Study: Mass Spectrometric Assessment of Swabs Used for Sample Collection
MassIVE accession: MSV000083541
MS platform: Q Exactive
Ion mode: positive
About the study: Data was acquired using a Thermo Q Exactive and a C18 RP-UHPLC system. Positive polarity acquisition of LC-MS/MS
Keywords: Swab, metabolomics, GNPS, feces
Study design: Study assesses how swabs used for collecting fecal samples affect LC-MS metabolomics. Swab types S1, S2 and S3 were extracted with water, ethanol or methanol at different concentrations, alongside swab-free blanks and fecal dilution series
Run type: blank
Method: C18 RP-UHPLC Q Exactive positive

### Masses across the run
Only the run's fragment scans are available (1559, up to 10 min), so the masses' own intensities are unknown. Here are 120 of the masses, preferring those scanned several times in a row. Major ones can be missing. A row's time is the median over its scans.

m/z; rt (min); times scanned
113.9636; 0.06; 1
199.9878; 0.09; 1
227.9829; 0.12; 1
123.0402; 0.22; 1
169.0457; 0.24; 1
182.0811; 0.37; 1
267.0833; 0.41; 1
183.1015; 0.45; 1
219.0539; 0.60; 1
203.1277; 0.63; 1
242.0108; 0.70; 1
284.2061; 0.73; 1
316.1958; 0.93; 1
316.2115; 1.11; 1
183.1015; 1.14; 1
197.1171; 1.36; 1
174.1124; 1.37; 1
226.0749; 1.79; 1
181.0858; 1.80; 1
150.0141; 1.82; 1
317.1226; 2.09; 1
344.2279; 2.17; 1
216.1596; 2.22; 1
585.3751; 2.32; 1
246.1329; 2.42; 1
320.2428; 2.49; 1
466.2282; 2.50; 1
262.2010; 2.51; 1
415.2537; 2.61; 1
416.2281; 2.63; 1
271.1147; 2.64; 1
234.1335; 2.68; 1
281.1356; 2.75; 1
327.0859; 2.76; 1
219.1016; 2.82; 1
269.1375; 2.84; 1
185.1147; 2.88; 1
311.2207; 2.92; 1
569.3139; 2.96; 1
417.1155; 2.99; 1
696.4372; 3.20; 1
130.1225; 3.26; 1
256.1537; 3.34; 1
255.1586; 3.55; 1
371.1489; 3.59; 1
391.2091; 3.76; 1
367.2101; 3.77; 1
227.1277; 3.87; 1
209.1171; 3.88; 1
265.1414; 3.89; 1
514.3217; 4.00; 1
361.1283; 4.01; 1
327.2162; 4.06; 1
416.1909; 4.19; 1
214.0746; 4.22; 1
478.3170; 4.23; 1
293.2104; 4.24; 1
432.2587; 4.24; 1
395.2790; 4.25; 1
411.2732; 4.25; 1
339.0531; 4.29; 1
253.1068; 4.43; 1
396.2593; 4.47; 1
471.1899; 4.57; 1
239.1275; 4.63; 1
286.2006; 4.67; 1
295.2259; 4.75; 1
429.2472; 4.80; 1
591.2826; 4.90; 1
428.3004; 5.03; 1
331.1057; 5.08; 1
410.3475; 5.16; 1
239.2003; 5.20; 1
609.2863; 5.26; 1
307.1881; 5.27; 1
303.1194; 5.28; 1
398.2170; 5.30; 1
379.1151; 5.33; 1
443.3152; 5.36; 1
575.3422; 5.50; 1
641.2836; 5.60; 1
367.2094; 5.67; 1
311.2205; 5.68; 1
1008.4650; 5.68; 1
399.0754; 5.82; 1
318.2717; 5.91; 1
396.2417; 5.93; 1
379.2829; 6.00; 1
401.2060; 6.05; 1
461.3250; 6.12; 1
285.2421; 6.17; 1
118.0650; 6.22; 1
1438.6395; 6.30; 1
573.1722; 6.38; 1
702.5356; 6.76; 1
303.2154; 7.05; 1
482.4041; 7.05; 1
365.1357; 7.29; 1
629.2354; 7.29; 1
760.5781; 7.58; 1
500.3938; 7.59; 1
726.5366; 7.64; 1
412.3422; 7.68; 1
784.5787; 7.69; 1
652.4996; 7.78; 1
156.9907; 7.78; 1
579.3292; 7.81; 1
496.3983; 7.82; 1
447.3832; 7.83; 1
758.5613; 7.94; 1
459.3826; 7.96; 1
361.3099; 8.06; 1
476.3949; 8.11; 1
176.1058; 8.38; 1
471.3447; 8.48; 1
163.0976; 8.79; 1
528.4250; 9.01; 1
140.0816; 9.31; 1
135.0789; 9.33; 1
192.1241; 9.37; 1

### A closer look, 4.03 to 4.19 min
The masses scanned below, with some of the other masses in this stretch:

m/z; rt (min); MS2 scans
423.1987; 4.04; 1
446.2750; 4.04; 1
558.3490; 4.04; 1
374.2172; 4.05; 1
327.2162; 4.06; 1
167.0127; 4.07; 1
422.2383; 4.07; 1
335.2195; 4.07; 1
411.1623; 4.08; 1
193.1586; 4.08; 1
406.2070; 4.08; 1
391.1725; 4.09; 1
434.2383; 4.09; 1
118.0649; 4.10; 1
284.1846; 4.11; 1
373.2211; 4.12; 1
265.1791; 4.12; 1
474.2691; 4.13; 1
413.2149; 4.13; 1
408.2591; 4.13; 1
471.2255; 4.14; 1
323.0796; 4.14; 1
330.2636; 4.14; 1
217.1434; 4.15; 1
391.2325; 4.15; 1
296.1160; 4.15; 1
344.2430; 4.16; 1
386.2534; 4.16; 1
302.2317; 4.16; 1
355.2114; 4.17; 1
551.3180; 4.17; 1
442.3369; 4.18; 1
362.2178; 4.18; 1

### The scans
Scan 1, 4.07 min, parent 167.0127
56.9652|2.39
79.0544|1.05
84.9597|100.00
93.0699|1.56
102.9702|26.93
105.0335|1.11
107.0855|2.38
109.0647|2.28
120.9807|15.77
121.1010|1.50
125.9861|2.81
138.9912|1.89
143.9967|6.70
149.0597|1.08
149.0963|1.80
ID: Reads as inorganic or metal-containing ion.

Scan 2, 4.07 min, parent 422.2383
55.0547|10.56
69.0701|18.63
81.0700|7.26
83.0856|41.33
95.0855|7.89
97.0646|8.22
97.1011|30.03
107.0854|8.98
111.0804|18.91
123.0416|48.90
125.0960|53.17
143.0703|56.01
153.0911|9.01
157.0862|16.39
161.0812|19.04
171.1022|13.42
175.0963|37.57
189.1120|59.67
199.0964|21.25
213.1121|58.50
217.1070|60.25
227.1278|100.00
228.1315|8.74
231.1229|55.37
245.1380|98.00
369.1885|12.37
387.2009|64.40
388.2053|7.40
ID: Ion formula probably C19H36NO9+.
Peaks: 55.0547 = C4H7+ | 69.0701 = C5H9+ | 81.0700 = C6H9+ | 83.0856 = C6H11+ | 95.0855 = C7H11+ | 97.0646 = C6H9O+ | 97.1011 = C7H13+ | 107.0854 = C8H11+ | 111.0804 = C7H11O+ | 125.0960 = C8H13O+ | 143.0703 = C7H11O3+ | 153.0911 = C9H13O2+ | 157.0862 = C8H13O3+ | 161.0812 = C7H13O4+ | 171.1022 = C9H15O3+ | 175.0963 = C8H15O4+ | 189.1120 = C9H17O4+ | 199.0964 = C10H15O4+ | 213.1121 = C11H17O4+ | 217.1070 = C10H17O5+ | 227.1278 = C12H19O4+ (C7H17NO5 lost) | 231.1229 = C11H19O5+ (C8H17NO4 lost) | 245.1380 = C12H21O5+ (C7H15NO4 lost) | 387.2009 = C19H31O8+ (H2O + NH3 lost)

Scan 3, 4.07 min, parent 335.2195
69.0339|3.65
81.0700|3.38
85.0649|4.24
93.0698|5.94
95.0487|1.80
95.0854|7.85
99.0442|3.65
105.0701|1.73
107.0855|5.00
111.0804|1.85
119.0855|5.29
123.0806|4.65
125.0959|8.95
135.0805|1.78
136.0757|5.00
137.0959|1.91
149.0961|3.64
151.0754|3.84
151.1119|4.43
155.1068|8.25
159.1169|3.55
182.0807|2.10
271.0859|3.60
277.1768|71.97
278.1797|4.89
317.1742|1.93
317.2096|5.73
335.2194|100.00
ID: Likely formula C18H32O4 ([M+Na]+, ion C18H32NaO4+). A better scan would help confirm this.
Peaks: 69.0339 = C4H5O+ | 81.0700 = C6H9+ | 85.0649 = C5H9O+ | 93.0698 = C7H9+ | 95.0854 = C7H11+ | 99.0442 = C5H7O2+ | 107.0855 = C8H11+ | 119.0855 = C9H11+ | 123.0806 = C8H11O+ | 125.0959 = C8H13O+ | 149.0961 = C10H13O+ | 151.0754 = C9H11O2+ | 151.1119 = C10H15O+ (C8H17NaO3 lost) | 155.1068 = C9H15O2+ (C9H17NaO2 lost) | 159.1169 = C12H15+ | 277.1768 = C15H26NaO3+ (C3H6O lost) | 317.2096 = C18H30NaO3+ (H2O lost) | 335.2194 = precursor

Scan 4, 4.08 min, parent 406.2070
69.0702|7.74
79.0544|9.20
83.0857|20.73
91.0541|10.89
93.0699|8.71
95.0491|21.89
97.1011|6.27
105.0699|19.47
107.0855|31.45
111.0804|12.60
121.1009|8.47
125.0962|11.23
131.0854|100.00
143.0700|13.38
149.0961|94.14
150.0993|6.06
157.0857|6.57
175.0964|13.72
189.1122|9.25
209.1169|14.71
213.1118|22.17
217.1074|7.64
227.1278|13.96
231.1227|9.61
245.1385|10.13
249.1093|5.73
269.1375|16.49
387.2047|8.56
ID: Likely formula C18H28O9 ([M+NH4]+, ion C18H32NO9+).
Peaks: 69.0702 = C5H9+ | 79.0544 = C6H7+ | 83.0857 = C6H11+ | 91.0541 = C7H7+ | 93.0699 = C7H9+ | 95.0491 = C6H7O+ | 97.1011 = C7H13+ | 105.0699 = C8H9+ | 107.0855 = C8H11+ | 111.0804 = C7H11O+ | 121.1009 = C9H13+ | 125.0962 = C8H13O+ | 131.0854 = C10H11+ | 143.0700 = C7H11O3+ | 149.0961 = C10H13O+ | 157.0857 = C8H13O3+ | 175.0964 = C8H15O4+ | 189.1122 = C9H17O4+ | 209.1169 = C12H17O3+ (C6H15NO6 lost) | 213.1118 = C11H17O4+ (C7H15NO5 lost) | 217.1074 = C10H17O5+ (C8H15NO4 lost) | 227.1278 = C12H19O4+ (C6H13NO5 lost) | 231.1227 = C11H19O5+ (C7H13NO4 lost) | 245.1385 = C12H21O5+ (C6H11NO4 lost) | 269.1375 = C14H21O5+ (C4H11NO4 lost)

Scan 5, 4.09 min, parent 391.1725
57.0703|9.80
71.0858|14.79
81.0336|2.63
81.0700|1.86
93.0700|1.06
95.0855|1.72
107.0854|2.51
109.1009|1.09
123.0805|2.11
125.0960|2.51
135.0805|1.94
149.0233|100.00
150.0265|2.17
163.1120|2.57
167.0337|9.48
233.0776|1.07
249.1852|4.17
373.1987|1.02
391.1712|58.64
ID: Ion formula probably C19H28NaO7+.
Peaks: 57.0703 = C4H9+ | 71.0858 = C5H11+ | 149.0233 = C8H5O3+ | 167.0337 = C8H7O4+ | 249.1852 = C16H25O2+ (C3H3NaO5 lost) | 391.1712 = precursor

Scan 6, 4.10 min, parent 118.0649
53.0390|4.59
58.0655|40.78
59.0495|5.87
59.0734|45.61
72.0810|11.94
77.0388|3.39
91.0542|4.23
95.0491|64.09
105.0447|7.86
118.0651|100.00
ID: Ion formula C8H8N+; adduct and structure open.

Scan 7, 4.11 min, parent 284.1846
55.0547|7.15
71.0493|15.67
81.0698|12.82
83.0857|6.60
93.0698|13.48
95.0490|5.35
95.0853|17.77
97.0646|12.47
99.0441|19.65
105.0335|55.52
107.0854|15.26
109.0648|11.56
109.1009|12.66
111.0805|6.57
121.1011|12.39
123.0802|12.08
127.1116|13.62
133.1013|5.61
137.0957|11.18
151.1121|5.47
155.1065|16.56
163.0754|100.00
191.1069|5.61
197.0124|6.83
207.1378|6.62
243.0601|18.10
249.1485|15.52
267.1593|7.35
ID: Ion formula probably C15H26NO4+.
Peaks: 55.0547 = C4H7+ | 71.0493 = C4H7O+ | 81.0698 = C6H9+ | 83.0857 = C6H11+ | 93.0698 = C7H9+ (C8H17NO4 lost) | 95.0490 = C6H7O+ (C9H19NO3 lost) | 95.0853 = C7H11+ (C8H15NO4 lost) | 97.0646 = C6H9O+ (C9H17NO3 lost) | 99.0441 = C5H7O2+ (C10H19NO2 lost) | 105.0335 = C7H5O+ | 107.0854 = C8H11+ (C7H15NO4 lost) | 109.0648 = C7H9O+ (C8H17NO3 lost) | 109.1009 = C8H13+ (C7H13NO4 lost) | 111.0805 = C7H11O+ (C8H15NO3 lost) | 121.1011 = C9H13+ (C6H13NO4 lost) | 123.0802 = C8H11O+ (C7H15NO3 lost) | 127.1116 = C8H15O+ (C7H11NO3 lost) | 133.1013 = C10H13+ (C5H13NO4 lost) | 137.0957 = C9H13O+ (C6H13NO3 lost) | 151.1121 = C10H15O+ (C5H11NO3 lost) | 155.1065 = C9H15O2+ (C6H11NO2 lost) | 191.1069 = C12H15O2+ | 207.1378 = C13H19O2+ (C2H7NO2 lost) | 249.1485 = C15H21O3+ (H2O + NH3 lost) | 267.1593 = C15H23O4+ (NH3 lost)

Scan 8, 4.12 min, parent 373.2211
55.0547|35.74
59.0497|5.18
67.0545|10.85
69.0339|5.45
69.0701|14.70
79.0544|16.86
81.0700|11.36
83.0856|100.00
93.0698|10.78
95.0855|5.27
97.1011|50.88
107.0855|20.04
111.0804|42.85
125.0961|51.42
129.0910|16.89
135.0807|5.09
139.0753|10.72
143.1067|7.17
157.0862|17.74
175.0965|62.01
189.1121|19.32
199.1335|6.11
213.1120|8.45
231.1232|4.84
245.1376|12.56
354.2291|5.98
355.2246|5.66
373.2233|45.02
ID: Ion formula probably C19H33O7+.
Peaks: 55.0547 = C4H7+ | 59.0497 = C3H7O+ | 67.0545 = C5H7+ | 69.0339 = C4H5O+ | 69.0701 = C5H9+ | 79.0544 = C6H7+ | 81.0700 = C6H9+ | 83.0856 = C6H11+ | 93.0698 = C7H9+ | 95.0855 = C7H11+ | 97.1011 = C7H13+ | 107.0855 = C8H11+ | 111.0804 = C7H11O+ | 125.0961 = C8H13O+ | 129.0910 = C7H13O2+ | 135.0807 = C9H11O+ | 139.0753 = C8H11O2+ | 143.1067 = C8H15O2+ | 157.0862 = C8H13O3+ | 175.0965 = C8H15O4+ (C11H18O3 lost) | 189.1121 = C9H17O4+ (C10H16O3 lost) | 199.1335 = C11H19O3+ (C8H14O4 lost) | 213.1120 = C11H17O4+ (C8H16O3 lost) | 231.1232 = C11H19O5+ (C8H14O2 lost) | 245.1376 = C12H21O5+ (C7H12O2 lost) | 373.2233 = precursor

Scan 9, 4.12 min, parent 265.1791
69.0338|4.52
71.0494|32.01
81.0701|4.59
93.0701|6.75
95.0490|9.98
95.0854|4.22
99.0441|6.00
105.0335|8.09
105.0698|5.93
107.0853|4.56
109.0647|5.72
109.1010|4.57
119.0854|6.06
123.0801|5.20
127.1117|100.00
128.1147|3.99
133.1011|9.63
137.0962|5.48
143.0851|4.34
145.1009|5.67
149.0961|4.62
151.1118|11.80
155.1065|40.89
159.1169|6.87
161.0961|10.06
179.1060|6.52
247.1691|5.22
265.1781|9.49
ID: Ion formula C16H25O3+; adduct and structure open.
Peaks: 69.0338 = C4H5O+ (C12H20O2 lost) | 71.0494 = C4H7O+ (C12H18O2 lost) | 81.0701 = C6H9+ (C10H16O3 lost) | 93.0701 = C7H9+ (C9H16O3 lost) | 95.0490 = C6H7O+ (C10H18O2 lost) | 95.0854 = C7H11+ (C9H14O3 lost) | 99.0441 = C5H7O2+ (C11H18O lost) | 105.0335 = C7H5O+ (C9H20O2 lost) | 105.0698 = C8H9+ (C8H16O3 lost) | 107.0853 = C8H11+ (C8H14O3 lost) | 109.0647 = C7H9O+ (C9H16O2 lost) | 109.1010 = C8H13+ (C8H12O3 lost) | 119.0854 = C9H11+ (C7H14O3 lost) | 123.0801 = C8H11O+ (C8H14O2 lost) | 127.1117 = C8H15O+ (C8H10O2 lost) | 133.1011 = C10H13+ (C6H12O3 lost) | 137.0962 = C9H13O+ (C7H12O2 lost) | 143.0851 = C11H11+ | 145.1009 = C11H13+ (C5H12O3 lost) | 149.0961 = C10H13O+ (C6H12O2 lost) | 151.1118 = C10H15O+ (C6H10O2 lost) | 155.1065 = C9H15O2+ (C7H10O lost) | 159.1169 = C12H15+ (C4H10O3 lost) | 161.0961 = C11H13O+ (C5H12O2 lost) | 179.1060 = C11H15O2+ (C5H10O lost) | 247.1691 = C16H23O2+ (H2O lost) | 265.1781 = precursor

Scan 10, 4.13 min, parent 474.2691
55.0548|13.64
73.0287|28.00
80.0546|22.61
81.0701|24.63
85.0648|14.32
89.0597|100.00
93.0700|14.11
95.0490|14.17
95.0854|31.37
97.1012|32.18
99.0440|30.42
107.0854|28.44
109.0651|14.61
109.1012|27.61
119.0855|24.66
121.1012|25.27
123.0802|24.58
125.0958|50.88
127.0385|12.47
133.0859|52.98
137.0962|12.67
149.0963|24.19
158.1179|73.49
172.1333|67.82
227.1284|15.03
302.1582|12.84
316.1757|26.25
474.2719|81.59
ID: Ion formula probably C23H40NO9+.
Chance of each structure for C23H39NO9 [M+H]+: C=C1CC(OC)(C(O)C(=O)NC2OCOC3C2OC(CCO)C(C)(C)C3OC)OC(C)C1C, p=8% | C=C1CC(OC)(C(O)C(=O)NC=C2OC(CC(O)CO)C(C)(C)C(OC)C2O)OC(C)C1C, p=4% | other, p=88%
Peaks: 55.0548 = C4H7+ | 73.0287 = C3H5O2+ | 81.0701 = C6H9+ | 85.0648 = C5H9O+ | 89.0597 = C4H9O2+ | 93.0700 = C7H9+ | 95.0490 = C6H7O+ | 95.0854 = C7H11+ | 97.1012 = C7H13+ | 99.0440 = C5H7O2+ | 107.0854 = C8H11+ | 109.0651 = C7H9O+ | 109.1012 = C8H13+ | 119.0855 = C9H11+ | 121.1012 = C9H13+ | 123.0802 = C8H11O+ | 125.0958 = C8H13O+ | 127.0385 = C6H7O3+ | 133.0859 = C6H13O3+ | 137.0962 = C9H13O+ | 149.0963 = C10H13O+ | 158.1179 = C8H16NO2+ | 172.1333 = C9H18NO2+ | 227.1284 = C12H19O4+ | 302.1582 = C14H24NO6+ (C9H16O3 lost) | 316.1757 = C15H26NO6+ (C8H14O3 lost) | 474.2719 = precursor

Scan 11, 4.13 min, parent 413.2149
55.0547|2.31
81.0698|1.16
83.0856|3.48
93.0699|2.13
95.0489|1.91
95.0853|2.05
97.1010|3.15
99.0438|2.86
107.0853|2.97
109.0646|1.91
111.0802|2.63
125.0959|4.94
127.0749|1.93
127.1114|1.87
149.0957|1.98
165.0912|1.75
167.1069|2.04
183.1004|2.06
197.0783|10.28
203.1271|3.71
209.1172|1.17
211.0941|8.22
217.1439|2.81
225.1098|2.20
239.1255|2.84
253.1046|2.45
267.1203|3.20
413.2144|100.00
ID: Likely formula C19H34O8 ([M+Na]+, ion C19H34NaO8+).
Peaks: 55.0547 = C4H7+ | 81.0698 = C6H9+ | 83.0856 = C6H11+ | 93.0699 = C7H9+ | 95.0489 = C6H7O+ | 95.0853 = C7H11+ | 97.1010 = C7H13+ | 99.0438 = C5H7O2+ | 107.0853 = C8H11+ | 109.0646 = C7H9O+ | 111.0802 = C7H11O+ | 125.0959 = C8H13O+ | 127.0749 = C7H11O2+ | 127.1114 = C8H15O+ | 149.0957 = C10H13O+ | 165.0912 = C10H13O2+ | 167.1069 = C10H15O2+ | 197.0783 = C8H14NaO4+ | 203.1271 = C10H19O4+ | 209.1172 = C12H17O3+ | 211.0941 = C9H16NaO4+ | 217.1439 = C11H21O4+ (C8H13NaO4 lost) | 225.1098 = C10H18NaO4+ (C9H16O4 lost) | 239.1255 = C11H20NaO4+ (C8H14O4 lost) | 253.1046 = C11H18NaO5+ (C8H16O3 lost) | 267.1203 = C12H20NaO5+ (C7H14O3 lost) | 413.2144 = precursor

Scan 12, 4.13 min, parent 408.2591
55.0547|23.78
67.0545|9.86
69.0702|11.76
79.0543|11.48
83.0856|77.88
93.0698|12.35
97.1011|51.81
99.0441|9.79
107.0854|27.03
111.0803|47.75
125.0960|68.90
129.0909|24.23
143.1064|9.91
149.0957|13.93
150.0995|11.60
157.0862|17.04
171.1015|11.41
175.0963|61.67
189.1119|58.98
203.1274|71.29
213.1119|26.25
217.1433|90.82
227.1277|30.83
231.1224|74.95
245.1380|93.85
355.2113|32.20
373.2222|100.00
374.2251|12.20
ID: Appears at about the same time as scan 11, and the two masses fit one molecule, C19H34O8, as [M+Na]+ there and [M+NH4]+ here. The ion is then C19H38NO8+.
Peaks: 55.0547 = C4H7+ | 67.0545 = C5H7+ | 69.0702 = C5H9+ | 79.0543 = C6H7+ | 83.0856 = C6H11+ | 93.0698 = C7H9+ | 97.1011 = C7H13+ | 99.0441 = C5H7O2+ | 107.0854 = C8H11+ | 111.0803 = C7H11O+ | 125.0960 = C8H13O+ | 129.0909 = C7H13O2+ | 143.1064 = C8H15O2+ | 149.0957 = C10H13O+ | 157.0862 = C8H13O3+ | 171.1015 = C9H15O3+ | 175.0963 = C8H15O4+ | 189.1119 = C9H17O4+ | 203.1274 = C10H19O4+ | 213.1119 = C11H17O4+ | 217.1433 = C11H21O4+ (C8H17NO4 lost) | 231.1224 = C11H19O5+ (C8H19NO3 lost) | 245.1380 = C12H21O5+ (C7H17NO3 lost) | 355.2113 = C19H31O6+ (2 H2O + NH3 lost) | 373.2222 = C19H33O7+ (H2O + NH3 lost)

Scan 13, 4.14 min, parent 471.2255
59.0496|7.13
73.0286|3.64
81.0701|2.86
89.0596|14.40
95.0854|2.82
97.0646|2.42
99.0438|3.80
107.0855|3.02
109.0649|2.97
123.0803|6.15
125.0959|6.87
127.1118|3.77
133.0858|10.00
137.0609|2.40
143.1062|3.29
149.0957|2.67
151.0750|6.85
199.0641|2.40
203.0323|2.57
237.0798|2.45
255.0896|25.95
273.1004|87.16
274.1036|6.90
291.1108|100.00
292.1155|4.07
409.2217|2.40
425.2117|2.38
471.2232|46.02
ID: Fragments with one fitting formula: 133.0858 C6H13O3+, 123.0803 C8H11O+, 89.0596 C4H9O2+, 59.0496 C3H7O+. Formula candidates: C20H41O8P2+, score 0.12. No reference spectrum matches.

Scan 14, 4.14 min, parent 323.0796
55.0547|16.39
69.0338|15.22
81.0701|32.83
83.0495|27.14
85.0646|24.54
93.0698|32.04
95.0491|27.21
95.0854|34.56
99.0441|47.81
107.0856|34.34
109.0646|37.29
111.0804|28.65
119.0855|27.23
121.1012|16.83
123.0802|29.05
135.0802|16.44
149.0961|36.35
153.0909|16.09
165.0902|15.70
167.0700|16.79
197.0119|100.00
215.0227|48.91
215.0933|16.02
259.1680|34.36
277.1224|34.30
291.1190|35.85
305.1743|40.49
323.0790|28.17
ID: Reads as metal adduct ion. A better scan would help confirm this.

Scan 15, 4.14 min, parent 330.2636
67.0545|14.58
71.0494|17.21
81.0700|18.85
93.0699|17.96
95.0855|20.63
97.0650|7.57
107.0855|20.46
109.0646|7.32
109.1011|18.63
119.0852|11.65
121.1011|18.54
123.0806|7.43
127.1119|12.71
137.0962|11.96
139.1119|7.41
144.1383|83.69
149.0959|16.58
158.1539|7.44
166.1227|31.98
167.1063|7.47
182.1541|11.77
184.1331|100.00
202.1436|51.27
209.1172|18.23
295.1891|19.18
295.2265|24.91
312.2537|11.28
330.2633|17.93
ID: Comes out with scan 3, and together they fit one molecule, C18H32O4, as [M+Na]+ there and [M+NH4]+ here. That would make the ion C18H36NO4+.
Peaks: 67.0545 = C5H7+ | 71.0494 = C4H7O+ | 81.0700 = C6H9+ | 93.0699 = C7H9+ | 95.0855 = C7H11+ | 97.0650 = C6H9O+ | 107.0855 = C8H11+ | 109.0646 = C7H9O+ | 109.1011 = C8H13+ | 119.0852 = C9H11+ | 121.1011 = C9H13+ | 123.0806 = C8H11O+ | 127.1119 = C8H15O+ | 137.0962 = C9H13O+ | 139.1119 = C9H15O+ (C9H21NO3 lost) | 144.1383 = C8H18NO+ (C10H18O3 lost) | 149.0959 = C10H13O+ | 158.1539 = C9H20NO+ (C9H16O3 lost) | 166.1227 = C10H16NO+ | 167.1063 = C10H15O2+ | 182.1541 = C11H20NO+ (C7H16O3 lost) | 184.1331 = C10H18NO2+ (C8H18O2 lost) | 202.1436 = C10H20NO3+ (C8H16O lost) | 295.2265 = C18H31O3+ (H2O + NH3 lost) | 312.2537 = C18H34NO3+ (H2O lost) | 330.2633 = precursor

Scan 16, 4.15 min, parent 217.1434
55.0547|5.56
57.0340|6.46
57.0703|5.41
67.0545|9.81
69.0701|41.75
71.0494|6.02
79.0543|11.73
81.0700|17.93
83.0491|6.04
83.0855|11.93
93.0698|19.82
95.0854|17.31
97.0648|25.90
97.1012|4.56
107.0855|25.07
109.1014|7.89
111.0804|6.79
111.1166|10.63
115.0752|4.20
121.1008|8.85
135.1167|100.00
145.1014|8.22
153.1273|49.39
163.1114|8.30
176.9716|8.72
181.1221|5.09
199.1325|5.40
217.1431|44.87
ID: Ion formula C11H21O4+; adduct and structure open.
Peaks: 55.0547 = C4H7+ (C7H14O4 lost) | 57.0340 = C3H5O+ (C8H16O3 lost) | 57.0703 = C4H9+ (C7H12O4 lost) | 67.0545 = C5H7+ (C6H14O4 lost) | 69.0701 = C5H9+ (C6H12O4 lost) | 71.0494 = C4H7O+ (C7H14O3 lost) | 79.0543 = C6H7+ | 81.0700 = C6H9+ (C5H12O4 lost) | 83.0491 = C5H7O+ (C6H14O3 lost) | 83.0855 = C6H11+ (C5H10O4 lost) | 93.0698 = C7H9+ | 95.0854 = C7H11+ (C4H10O4 lost) | 97.0648 = C6H9O+ (C5H12O3 lost) | 97.1012 = C7H13+ (C4H8O4 lost) | 107.0855 = C8H11+ | 109.1014 = C8H13+ (C3H8O4 lost) | 111.0804 = C7H11O+ (C4H10O3 lost) | 111.1166 = C8H15+ (C3H6O4 lost) | 115.0752 = C6H11O2+ (C5H10O2 lost) | 121.1008 = C9H13+ | 135.1167 = C10H15+ | 145.1014 = C11H13+ | 153.1273 = C10H17O+ (CH2O2 + H2O lost) | 163.1114 = C11H15O+ (3 H2O lost) | 181.1221 = C11H17O2+ (2 H2O lost) | 199.1325 = C11H19O3+ (H2O lost) | 217.1431 = precursor

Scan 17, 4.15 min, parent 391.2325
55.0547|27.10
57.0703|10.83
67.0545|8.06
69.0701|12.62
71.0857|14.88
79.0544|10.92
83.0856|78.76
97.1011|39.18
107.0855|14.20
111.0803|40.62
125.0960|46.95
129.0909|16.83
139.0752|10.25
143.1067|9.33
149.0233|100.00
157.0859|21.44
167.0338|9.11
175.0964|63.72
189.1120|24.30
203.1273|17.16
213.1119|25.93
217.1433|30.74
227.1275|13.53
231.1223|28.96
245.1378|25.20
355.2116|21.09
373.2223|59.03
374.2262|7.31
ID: Appears at about the same time as scan 11, and together they fit one molecule, C19H34O8, as [M+Na]+ there and [M+H]+ here. The ion is then C19H35O8+.
Peaks: 55.0547 = C4H7+ | 57.0703 = C4H9+ | 67.0545 = C5H7+ | 69.0701 = C5H9+ | 71.0857 = C5H11+ | 79.0544 = C6H7+ | 83.0856 = C6H11+ | 97.1011 = C7H13+ | 107.0855 = C8H11+ | 111.0803 = C7H11O+ | 125.0960 = C8H13O+ | 129.0909 = C7H13O2+ | 139.0752 = C8H11O2+ | 143.1067 = C8H15O2+ | 149.0233 = C8H5O3+ | 157.0859 = C8H13O3+ | 167.0338 = C8H7O4+ | 175.0964 = C8H15O4+ | 189.1120 = C9H17O4+ | 203.1273 = C10H19O4+ (C9H16O4 lost) | 213.1119 = C11H17O4+ (C8H18O4 lost) | 217.1433 = C11H21O4+ (C8H14O4 lost) | 227.1275 = C12H19O4+ (C7H16O4 lost) | 231.1223 = C11H19O5+ (C8H16O3 lost) | 245.1378 = C12H21O5+ (C7H14O3 lost) | 355.2116 = C19H31O6+ (2 H2O lost) | 373.2223 = C19H33O7+ (H2O lost)

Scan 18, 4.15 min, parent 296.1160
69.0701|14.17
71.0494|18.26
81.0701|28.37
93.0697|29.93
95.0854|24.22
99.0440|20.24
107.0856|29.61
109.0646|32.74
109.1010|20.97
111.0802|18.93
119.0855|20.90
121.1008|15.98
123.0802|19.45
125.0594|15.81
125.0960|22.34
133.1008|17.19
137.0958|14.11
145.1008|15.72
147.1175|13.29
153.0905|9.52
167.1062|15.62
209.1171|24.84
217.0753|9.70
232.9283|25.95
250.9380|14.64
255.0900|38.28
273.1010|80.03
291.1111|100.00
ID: Fragments with one fitting formula: 147.1175 C11H15+, 145.1008 C11H13+, 133.1008 C10H13+, 125.0960 C8H13O+, 121.1008 C9H13+, 119.0855 C9H11+, 109.1010 C8H13+, 107.0856 C8H11+, 99.0440 C5H7O2+, 95.0854 C7H11+, 93.0697 C7H9+, 81.0701 C6H9+, 71.0494 C4H7O+, 69.0701 C5H9+. No confident formula. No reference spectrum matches.

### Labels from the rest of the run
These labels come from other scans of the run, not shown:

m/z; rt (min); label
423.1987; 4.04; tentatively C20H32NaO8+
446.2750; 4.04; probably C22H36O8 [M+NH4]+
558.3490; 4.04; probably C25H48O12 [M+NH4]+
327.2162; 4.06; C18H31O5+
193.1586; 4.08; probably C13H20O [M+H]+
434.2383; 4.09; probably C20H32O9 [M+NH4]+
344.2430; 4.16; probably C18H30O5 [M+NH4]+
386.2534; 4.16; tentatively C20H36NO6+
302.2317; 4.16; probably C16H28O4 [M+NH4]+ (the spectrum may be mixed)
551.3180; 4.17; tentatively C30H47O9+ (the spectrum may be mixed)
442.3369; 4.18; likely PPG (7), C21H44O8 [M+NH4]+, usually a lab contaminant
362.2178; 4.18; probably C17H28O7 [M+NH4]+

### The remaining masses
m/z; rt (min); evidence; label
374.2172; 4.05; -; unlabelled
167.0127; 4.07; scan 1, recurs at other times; probably an inorganic or metal-containing ion (perhaps background, or a peak's tail)
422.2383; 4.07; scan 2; tentatively C19H36NO9+
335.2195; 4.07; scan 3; probably C18H32O4 [M+Na]+
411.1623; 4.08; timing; probably [M+Na]+ of the molecule that gives 406.2070 (C18H28O9)
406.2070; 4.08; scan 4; probably C18H28O9 [M+NH4]+
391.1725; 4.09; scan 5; tentatively C19H28NaO7+
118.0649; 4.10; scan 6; probably C8H8N+
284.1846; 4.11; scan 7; tentatively C15H26NO4+
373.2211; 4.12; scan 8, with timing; probably [M+H-H2O]+ of the molecule that gives 408.2591 (C19H34O8)
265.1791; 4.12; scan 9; C16H25O3+
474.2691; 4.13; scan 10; tentatively C23H40NO9+
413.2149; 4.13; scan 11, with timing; probably [M+Na]+ of the molecule that gives 408.2591 (C19H34O8)
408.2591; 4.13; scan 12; probably C19H34O8 [M+NH4]+
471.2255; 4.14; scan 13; unlabelled
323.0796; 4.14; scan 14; probably a metal adduct ion
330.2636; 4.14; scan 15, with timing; probably [M+NH4]+ of the molecule that gives 335.2195 (C18H32O4)
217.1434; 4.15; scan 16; C11H21O4+
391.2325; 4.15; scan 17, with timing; probably [M+H]+ of the molecule that gives 408.2591 (C19H34O8)
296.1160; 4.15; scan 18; unlabelled
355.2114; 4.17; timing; probably [M+H-2H2O]+ of the molecule that gives 408.2591 (C19H34O8)

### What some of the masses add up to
- At 4.07 min, 2 masses probably come from one molecule, C18H32O4: 335.2195 [M+Na]+ and 330.2636 [M+NH4]+.
- At 4.08 min, 2 masses probably come from one molecule, C18H28O9: 406.2070 [M+NH4]+ and 411.1623 [M+Na]+.
- At 4.13 min, 5 masses probably come from one molecule, C19H34O8: 408.2591 [M+NH4]+, 391.2325 [M+H]+, 413.2149 [M+Na]+, 373.2211 [M+H-H2O]+ and 355.2114 [M+H-2H2O]+.